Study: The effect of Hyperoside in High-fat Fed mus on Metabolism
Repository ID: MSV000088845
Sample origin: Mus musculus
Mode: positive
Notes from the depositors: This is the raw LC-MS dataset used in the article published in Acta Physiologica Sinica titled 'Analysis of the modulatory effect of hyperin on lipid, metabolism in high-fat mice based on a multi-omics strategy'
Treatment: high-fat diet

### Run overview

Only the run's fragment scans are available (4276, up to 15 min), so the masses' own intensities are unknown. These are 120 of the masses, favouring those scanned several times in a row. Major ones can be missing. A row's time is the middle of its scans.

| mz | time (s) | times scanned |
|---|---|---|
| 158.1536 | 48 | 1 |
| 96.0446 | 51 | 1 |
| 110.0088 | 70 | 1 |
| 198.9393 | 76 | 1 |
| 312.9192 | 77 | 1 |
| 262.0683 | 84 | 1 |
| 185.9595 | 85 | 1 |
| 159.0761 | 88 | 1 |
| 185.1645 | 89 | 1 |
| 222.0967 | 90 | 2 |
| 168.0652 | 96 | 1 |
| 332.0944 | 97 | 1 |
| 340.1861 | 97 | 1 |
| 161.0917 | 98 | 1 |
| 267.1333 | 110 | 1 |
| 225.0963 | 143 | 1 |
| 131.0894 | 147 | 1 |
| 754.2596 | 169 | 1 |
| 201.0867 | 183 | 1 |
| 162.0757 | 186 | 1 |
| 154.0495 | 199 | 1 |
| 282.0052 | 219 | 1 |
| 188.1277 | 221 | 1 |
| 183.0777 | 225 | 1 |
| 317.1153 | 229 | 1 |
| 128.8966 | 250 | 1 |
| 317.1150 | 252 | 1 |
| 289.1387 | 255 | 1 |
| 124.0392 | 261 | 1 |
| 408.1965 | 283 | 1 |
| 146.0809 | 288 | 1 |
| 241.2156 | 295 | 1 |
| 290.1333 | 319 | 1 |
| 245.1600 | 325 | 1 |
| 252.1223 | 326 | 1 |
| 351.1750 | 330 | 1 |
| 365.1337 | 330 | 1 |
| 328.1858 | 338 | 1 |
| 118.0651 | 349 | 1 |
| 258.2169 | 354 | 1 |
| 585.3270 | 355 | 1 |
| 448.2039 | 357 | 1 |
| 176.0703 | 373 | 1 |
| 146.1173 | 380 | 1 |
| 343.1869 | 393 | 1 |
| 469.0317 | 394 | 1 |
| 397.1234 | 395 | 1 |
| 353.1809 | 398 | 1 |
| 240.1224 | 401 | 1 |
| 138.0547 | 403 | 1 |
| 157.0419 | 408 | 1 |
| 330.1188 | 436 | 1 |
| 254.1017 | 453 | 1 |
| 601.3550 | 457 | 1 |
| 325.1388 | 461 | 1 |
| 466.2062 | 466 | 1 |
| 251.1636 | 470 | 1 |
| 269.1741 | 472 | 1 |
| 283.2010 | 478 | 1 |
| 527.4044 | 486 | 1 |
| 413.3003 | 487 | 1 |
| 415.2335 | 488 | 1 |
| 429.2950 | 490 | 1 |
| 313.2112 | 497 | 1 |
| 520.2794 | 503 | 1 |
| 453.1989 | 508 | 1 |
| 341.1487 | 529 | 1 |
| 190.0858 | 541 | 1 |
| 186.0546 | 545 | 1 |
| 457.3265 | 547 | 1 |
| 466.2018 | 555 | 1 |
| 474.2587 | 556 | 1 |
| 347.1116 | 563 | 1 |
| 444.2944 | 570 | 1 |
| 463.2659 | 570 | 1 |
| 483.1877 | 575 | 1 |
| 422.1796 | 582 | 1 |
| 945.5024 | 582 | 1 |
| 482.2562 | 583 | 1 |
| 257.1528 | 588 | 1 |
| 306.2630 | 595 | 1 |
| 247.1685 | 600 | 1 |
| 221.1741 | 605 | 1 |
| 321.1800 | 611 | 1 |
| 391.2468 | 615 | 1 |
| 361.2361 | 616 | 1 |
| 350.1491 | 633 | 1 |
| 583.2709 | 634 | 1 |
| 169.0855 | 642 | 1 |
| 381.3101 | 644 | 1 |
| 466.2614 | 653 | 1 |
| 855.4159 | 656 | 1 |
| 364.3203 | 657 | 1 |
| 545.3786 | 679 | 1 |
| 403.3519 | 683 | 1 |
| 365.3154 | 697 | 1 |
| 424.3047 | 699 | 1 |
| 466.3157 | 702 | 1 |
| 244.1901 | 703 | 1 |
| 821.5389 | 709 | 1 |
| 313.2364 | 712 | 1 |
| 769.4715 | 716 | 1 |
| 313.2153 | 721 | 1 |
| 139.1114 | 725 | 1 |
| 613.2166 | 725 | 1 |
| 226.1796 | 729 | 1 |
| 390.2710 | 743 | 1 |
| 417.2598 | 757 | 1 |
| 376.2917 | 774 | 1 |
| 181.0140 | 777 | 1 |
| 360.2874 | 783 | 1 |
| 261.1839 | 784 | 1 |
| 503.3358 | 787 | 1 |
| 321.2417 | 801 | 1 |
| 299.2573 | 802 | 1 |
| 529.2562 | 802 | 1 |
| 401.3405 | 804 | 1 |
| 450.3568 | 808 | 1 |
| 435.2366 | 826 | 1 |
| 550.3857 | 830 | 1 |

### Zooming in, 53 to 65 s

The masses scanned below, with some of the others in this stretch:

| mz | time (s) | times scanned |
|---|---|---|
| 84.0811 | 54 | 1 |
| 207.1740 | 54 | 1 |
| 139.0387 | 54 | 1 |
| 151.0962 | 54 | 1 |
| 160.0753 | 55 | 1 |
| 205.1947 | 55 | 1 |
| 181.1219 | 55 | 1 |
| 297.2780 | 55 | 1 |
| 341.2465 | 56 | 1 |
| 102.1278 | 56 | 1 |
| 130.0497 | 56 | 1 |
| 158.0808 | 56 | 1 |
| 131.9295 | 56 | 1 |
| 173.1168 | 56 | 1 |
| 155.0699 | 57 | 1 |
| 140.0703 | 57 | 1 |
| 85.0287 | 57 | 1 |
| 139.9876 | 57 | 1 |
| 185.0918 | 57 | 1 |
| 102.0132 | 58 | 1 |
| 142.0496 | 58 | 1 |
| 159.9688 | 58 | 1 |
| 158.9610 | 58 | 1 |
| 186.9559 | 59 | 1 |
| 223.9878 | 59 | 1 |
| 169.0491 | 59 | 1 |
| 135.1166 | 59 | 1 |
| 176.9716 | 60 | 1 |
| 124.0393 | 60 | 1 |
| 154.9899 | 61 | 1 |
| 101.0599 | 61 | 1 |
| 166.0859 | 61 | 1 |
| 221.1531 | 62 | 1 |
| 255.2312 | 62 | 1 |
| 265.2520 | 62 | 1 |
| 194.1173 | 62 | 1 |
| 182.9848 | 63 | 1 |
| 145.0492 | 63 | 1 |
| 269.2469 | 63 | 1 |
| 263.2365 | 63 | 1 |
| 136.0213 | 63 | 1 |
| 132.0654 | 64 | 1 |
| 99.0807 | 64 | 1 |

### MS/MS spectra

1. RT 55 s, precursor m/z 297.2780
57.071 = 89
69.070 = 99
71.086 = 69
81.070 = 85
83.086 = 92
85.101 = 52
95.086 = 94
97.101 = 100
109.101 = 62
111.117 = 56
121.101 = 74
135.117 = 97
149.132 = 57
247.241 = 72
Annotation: Tentatively the lipid FA 18:1 methyl ester (C19H36O2, [M+H]+).
Annotated peaks: m/z 57.071 C4H9+; m/z 69.070 C5H9+; m/z 71.086 C5H11+; m/z 81.070 C6H9+; m/z 83.086 C6H11+; m/z 85.101 C6H13+; m/z 95.086 C7H11+; m/z 97.101 C7H13+; m/z 109.101 C8H13+; m/z 111.117 C8H15+; m/z 121.101 C9H13+; m/z 135.117 C10H15+; m/z 149.132 C11H17+; m/z 247.241 C18H31+

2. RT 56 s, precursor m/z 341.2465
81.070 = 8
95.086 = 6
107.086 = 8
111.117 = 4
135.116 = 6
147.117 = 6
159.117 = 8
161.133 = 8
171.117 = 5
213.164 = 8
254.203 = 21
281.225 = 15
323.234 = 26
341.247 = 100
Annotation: Composition C23H33O2+; not identified further.
Annotated peaks: m/z 81.070 C6H9+; m/z 95.086 C7H11+; m/z 107.086 C8H11+; m/z 111.117 C8H15+; m/z 135.116 C10H15+; m/z 147.117 C11H15+; m/z 159.117 C12H15+; m/z 161.133 C12H17+; m/z 171.117 C13H15+; m/z 213.164 C16H21+; m/z 254.203 C19H26+•; m/z 341.247 C23H33O2+ precursor

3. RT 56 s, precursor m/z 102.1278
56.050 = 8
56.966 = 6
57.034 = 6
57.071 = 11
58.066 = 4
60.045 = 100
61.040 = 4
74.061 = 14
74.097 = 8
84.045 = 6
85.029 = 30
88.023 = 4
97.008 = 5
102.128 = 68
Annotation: Ion formula probably C6H16N+. The call may need more than this one scan.

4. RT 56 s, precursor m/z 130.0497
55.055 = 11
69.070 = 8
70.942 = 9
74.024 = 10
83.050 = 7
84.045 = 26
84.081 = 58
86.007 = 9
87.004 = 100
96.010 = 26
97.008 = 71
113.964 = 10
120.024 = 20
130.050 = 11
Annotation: Composition C5H8NO3+; not identified further. Much of the strong signal is not assigned to this ion.

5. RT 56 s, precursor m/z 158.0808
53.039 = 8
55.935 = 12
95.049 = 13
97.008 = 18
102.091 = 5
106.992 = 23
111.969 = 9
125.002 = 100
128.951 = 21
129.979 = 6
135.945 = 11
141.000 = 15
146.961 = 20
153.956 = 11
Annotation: Ion formula probably C7H12NO3+. Much of the strong signal is not assigned to this ion.

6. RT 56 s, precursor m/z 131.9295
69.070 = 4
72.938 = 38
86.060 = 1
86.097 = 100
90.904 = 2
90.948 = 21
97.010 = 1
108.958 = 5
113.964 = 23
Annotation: Likely iron adduct ion: FeC2H3NCl+.

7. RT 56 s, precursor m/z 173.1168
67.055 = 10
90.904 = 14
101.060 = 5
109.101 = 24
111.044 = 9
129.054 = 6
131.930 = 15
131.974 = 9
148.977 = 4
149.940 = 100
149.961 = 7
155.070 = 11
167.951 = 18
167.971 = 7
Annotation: Ion formula probably C9H17O3+. The call may need more than this one scan. Much of the strong signal is not assigned to this ion.

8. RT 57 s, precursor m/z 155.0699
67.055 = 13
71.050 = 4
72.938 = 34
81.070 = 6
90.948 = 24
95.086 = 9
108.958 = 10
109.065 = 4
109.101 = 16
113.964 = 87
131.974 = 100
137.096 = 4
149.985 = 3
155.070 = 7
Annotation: Composition C8H11O3+; not identified further. May be an in-source fragment. Much of the strong signal is not assigned to this ion.

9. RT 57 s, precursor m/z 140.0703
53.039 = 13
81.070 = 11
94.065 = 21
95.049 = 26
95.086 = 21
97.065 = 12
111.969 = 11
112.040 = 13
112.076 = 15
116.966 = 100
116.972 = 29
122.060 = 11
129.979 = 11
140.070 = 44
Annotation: C7H10NO2+; most likely C7H9NO2 as [M+H]+. No structure assigned.

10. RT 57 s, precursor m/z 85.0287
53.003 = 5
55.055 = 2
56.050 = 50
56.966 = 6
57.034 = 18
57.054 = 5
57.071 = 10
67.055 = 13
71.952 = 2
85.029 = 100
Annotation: Ion formula probably C4H5O2+.

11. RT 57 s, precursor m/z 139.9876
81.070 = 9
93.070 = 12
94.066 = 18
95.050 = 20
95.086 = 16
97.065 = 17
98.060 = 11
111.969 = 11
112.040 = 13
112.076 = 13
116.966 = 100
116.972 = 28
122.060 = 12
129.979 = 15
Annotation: No confident match or formula.

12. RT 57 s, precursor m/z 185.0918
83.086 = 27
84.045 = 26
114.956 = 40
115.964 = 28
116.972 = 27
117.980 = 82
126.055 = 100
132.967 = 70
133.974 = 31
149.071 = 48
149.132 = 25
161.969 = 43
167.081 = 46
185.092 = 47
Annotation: Composition C8H13N2O3+; not identified further.

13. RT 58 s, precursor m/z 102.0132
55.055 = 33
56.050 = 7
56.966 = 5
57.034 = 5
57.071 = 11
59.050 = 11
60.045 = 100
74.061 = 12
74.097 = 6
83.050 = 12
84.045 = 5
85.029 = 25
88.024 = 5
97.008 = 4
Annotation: No confident match or formula.

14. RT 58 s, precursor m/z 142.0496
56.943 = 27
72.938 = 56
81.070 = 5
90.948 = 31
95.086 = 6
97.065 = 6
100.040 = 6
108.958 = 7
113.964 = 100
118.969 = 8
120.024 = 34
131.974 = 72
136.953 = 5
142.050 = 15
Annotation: Ion formula probably C6H8NO3+. The call may need more than this one scan. Much of the strong signal is not assigned to this ion.

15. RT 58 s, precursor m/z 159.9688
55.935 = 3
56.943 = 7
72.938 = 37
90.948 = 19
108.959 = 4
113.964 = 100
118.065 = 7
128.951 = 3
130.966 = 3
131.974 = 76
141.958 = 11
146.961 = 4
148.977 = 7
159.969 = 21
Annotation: Reads as inorganic or metal-containing ion.

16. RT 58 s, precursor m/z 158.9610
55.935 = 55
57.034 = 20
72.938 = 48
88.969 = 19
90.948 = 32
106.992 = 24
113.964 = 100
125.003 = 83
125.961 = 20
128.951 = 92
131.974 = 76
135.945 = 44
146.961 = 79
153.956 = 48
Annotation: Reads as inorganic or metal-containing ion.

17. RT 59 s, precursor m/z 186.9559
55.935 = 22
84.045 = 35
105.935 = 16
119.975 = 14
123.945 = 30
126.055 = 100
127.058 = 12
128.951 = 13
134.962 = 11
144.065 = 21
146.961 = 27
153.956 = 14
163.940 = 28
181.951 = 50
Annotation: Likely iron adduct ion: FeC4H5NO4+.

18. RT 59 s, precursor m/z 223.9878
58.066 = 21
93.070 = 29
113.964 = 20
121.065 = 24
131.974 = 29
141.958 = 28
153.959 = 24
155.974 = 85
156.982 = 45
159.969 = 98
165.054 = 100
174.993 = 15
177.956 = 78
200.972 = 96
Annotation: Unknown.

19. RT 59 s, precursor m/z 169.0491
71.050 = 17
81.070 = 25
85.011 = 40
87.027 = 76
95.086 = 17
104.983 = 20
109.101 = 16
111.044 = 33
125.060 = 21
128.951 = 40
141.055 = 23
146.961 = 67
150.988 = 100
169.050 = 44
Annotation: Losses from the precursor: CO to 141.055, CO2 to 125.060. By mass alone: 141.055 C7H9O3+, 125.060 C7H9O2+, 111.044 C6H7O2+, 81.070 C6H9+.

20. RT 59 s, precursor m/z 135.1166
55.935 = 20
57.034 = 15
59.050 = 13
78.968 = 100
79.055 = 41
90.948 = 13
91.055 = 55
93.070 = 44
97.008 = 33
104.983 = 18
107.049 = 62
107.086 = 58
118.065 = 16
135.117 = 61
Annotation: Composition C10H15+; not identified further.

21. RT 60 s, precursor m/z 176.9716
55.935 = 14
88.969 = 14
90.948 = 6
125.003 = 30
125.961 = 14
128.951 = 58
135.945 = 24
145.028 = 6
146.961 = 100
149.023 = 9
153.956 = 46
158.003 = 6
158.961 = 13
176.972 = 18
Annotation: Reads as inorganic or metal-containing ion.

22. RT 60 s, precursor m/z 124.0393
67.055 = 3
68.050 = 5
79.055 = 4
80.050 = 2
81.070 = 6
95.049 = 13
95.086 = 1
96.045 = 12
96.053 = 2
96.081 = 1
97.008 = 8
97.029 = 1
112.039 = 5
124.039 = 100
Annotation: Composition C6H6NO2+; not identified further. May be an in-source fragment.

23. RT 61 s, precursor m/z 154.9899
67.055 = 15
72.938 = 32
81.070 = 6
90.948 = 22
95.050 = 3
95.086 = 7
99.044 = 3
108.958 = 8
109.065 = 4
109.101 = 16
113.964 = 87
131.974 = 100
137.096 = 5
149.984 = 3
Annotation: Reads as inorganic or metal-containing ion.

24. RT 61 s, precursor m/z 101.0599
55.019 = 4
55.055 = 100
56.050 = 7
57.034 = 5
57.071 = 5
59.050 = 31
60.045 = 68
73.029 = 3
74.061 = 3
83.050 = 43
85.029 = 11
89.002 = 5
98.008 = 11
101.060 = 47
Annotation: Composition C5H9O2+; not identified further.
Annotated peaks: m/z 55.055 C4H7+ (CH2O2 lost); m/z 57.034 C3H5O+ (C2H4O lost); m/z 57.071 C4H9+ (CO2 lost); m/z 59.050 C3H7O+ (C2H2O lost); m/z 83.050 C5H7O+ (H2O lost); m/z 85.029 C4H5O2+ (CH4 lost); m/z 101.060 C5H9O2+ precursor

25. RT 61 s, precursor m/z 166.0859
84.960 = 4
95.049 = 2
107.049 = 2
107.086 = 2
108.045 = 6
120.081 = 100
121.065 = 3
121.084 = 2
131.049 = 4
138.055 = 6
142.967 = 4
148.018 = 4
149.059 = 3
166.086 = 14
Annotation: Composition C9H12NO2+; not identified further.
Annotated peaks: m/z 108.045 C6H6NO+ (C3H6O lost); m/z 120.081 C8H10N+ (CH2O2 lost); m/z 131.049 C9H7O+ (H2O + NH3 lost); m/z 138.055 C7H8NO2+ (C2H4 lost); m/z 166.086 C9H12NO2+ precursor

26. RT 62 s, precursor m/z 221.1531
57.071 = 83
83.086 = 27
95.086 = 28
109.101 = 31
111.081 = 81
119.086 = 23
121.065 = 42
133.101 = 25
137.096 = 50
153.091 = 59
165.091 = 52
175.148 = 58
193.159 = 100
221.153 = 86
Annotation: Composition C14H21O2+; not identified further.
Annotated peaks: m/z 57.071 C4H9+; m/z 83.086 C6H11+; m/z 95.086 C7H11+; m/z 109.101 C8H13+; m/z 111.081 C7H11O+; m/z 119.086 C9H11+; m/z 121.065 C8H9O+; m/z 133.101 C10H13+ (C4H8O2 lost); m/z 137.096 C9H13O+ (C5H8O lost); m/z 153.091 C9H13O2+ (C5H8 lost); m/z 165.091 C10H13O2+ (C4H8 lost); m/z 175.148 C13H19+ (CH2O2 lost); m/z 193.159 C13H21O+ (CO lost); m/z 221.153 C14H21O2+ precursor

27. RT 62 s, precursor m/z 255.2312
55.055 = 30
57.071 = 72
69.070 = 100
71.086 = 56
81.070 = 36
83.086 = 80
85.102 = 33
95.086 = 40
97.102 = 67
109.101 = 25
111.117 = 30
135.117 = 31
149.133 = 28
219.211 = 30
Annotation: Composition C16H31O2+; not identified further. Class: Fatty Acyls.
Annotated peaks: m/z 55.055 C4H7+; m/z 57.071 C4H9+; m/z 69.070 C5H9+; m/z 71.086 C5H11+; m/z 81.070 C6H9+; m/z 83.086 C6H11+; m/z 85.102 C6H13+; m/z 95.086 C7H11+; m/z 97.102 C7H13+; m/z 109.101 C8H13+; m/z 111.117 C8H15+; m/z 135.117 C10H15+; m/z 219.211 C16H27+ (2 H2O lost)

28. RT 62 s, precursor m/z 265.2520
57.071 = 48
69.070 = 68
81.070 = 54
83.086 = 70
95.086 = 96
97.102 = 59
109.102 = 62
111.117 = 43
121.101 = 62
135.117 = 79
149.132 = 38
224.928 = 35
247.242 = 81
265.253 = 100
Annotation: Composition C18H33O+; not identified further. Class: Fatty Acyls.
Annotated peaks: m/z 57.071 C4H9+; m/z 69.070 C5H9+; m/z 81.070 C6H9+; m/z 83.086 C6H11+; m/z 95.086 C7H11+; m/z 97.102 C7H13+; m/z 109.102 C8H13+; m/z 111.117 C8H15+; m/z 121.101 C9H13+; m/z 135.117 C10H15+; m/z 149.132 C11H17+; m/z 247.242 C18H31+ (H2O lost); m/z 265.253 C18H33O+ precursor

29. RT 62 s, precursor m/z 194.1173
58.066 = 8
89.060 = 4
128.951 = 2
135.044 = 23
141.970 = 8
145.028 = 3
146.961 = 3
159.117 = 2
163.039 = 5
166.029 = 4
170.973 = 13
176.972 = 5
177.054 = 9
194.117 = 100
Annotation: C11H16NO2+; most likely C11H15NO2 as [M+H]+. No structure assigned.

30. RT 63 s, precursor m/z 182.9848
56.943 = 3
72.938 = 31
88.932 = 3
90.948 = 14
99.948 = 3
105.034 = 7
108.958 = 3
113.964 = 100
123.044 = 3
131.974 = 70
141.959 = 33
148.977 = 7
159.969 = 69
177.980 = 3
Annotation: Reads as inorganic or metal-containing ion.

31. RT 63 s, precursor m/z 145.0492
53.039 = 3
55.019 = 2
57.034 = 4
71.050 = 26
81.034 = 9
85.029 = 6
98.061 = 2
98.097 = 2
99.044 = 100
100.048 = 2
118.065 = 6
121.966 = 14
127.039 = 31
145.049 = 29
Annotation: Composition C6H9O4+; not identified further.
Annotated peaks: m/z 71.050 C4H7O+ (C2H2O3 lost); m/z 81.034 C5H5O+ (CH2O2 + H2O lost); m/z 85.029 C4H5O2+ (C2H4O2 lost); m/z 99.044 C5H7O2+ (CH2O2 lost); m/z 127.039 C6H7O3+ (H2O lost); m/z 145.049 C6H9O4+ precursor

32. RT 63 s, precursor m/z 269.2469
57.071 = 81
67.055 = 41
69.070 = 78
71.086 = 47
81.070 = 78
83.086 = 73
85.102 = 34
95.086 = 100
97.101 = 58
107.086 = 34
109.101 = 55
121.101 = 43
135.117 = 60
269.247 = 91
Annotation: Composition C17H33O2+; not identified further.
Annotated peaks: m/z 57.071 C4H9+; m/z 67.055 C5H7+; m/z 69.070 C5H9+; m/z 71.086 C5H11+; m/z 81.070 C6H9+; m/z 83.086 C6H11+; m/z 85.102 C6H13+; m/z 95.086 C7H11+; m/z 97.101 C7H13+; m/z 107.086 C8H11+; m/z 109.101 C8H13+; m/z 121.101 C9H13+; m/z 135.117 C10H15+; m/z 269.247 C17H33O2+ precursor

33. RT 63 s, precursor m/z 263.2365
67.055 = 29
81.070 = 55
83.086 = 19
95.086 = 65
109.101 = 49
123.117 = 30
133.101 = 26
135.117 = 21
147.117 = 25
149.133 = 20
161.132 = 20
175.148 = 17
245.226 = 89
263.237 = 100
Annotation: Composition C18H31O+; not identified further. Class: Fatty Acyls.
Annotated peaks: m/z 67.055 C5H7+; m/z 81.070 C6H9+; m/z 83.086 C6H11+; m/z 95.086 C7H11+; m/z 109.101 C8H13+; m/z 123.117 C9H15+; m/z 133.101 C10H13+; m/z 135.117 C10H15+; m/z 147.117 C11H15+; m/z 149.133 C11H17+; m/z 161.132 C12H17+; m/z 175.148 C13H19+ (C5H12O lost); m/z 245.226 C18H29+ (H2O lost); m/z 263.237 C18H31O+ precursor

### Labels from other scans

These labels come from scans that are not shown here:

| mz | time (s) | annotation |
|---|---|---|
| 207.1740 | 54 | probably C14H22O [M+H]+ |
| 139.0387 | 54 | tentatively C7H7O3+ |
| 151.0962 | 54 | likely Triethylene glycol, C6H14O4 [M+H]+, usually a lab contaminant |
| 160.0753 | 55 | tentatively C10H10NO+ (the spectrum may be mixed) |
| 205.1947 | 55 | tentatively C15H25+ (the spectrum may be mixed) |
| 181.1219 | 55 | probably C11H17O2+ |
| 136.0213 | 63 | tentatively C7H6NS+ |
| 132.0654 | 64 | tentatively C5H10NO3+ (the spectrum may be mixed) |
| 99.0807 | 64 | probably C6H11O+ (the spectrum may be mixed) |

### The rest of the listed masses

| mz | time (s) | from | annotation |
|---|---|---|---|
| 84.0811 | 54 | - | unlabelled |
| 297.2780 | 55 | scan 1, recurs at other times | tentatively FA 18:1 methyl ester, C19H36O2 [M+H]+ (perhaps background, or a peak's tail) |
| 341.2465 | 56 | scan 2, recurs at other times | C23H33O2+ (perhaps background, or a peak's tail) |
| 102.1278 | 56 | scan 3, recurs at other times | tentatively C6H16N+ (perhaps background, or a peak's tail) |
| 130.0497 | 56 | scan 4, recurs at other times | probably C5H8NO3+ (the spectrum may be mixed) (perhaps background, or a peak's tail) |
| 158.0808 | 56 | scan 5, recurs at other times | tentatively C7H12NO3+ (the spectrum may be mixed) (perhaps background, or a peak's tail) |
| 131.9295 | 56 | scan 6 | probably an iron adduct ion |
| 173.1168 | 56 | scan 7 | tentatively C9H17O3+ (the spectrum may be mixed) |
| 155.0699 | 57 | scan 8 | probably C8H11O3+ (the spectrum may be mixed) |
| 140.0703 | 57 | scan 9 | probably C7H9NO2 [M+H]+ |
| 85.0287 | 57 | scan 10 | tentatively C4H5O2+ |
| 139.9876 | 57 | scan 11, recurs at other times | unlabelled (perhaps background, or a peak's tail) |
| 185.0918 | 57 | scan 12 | probably C8H13N2O3+ |
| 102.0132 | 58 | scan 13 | unlabelled |
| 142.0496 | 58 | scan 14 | tentatively C6H8NO3+ (the spectrum may be mixed) |
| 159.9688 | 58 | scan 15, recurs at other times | probably an inorganic or metal-containing ion (perhaps background, or a peak's tail) |
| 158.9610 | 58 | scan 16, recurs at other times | probably an inorganic or metal-containing ion (perhaps background, or a peak's tail) |
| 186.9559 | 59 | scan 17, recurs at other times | probably an iron adduct ion (perhaps background, or a peak's tail) |
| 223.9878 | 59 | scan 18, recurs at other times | unlabelled (perhaps background, or a peak's tail) |
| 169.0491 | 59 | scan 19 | unlabelled |
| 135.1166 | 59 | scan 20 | probably C10H15+ |
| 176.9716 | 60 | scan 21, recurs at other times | probably an inorganic or metal-containing ion (perhaps background, or a peak's tail) |
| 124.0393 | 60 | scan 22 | probably C6H6NO2+ |
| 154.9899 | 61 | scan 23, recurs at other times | probably an inorganic or metal-containing ion (perhaps background, or a peak's tail) |
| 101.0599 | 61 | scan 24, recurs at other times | C5H9O2+ (perhaps background, or a peak's tail) |
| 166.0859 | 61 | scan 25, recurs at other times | C9H12NO2+ (perhaps background, or a peak's tail) |
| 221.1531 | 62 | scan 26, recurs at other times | C14H21O2+ (perhaps background, or a peak's tail) |
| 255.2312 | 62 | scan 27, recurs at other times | C16H31O2+ (perhaps background, or a peak's tail) |
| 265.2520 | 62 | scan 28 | C18H33O+ |
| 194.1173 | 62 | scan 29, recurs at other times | probably C11H15NO2 [M+H]+ (perhaps background, or a peak's tail) |
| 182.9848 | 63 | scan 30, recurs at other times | probably an inorganic or metal-containing ion (perhaps background, or a peak's tail) |
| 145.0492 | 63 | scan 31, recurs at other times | C6H9O4+ (perhaps background, or a peak's tail) |
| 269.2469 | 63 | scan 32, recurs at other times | C17H33O2+ (perhaps background, or a peak's tail) |
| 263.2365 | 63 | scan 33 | C18H31O+ |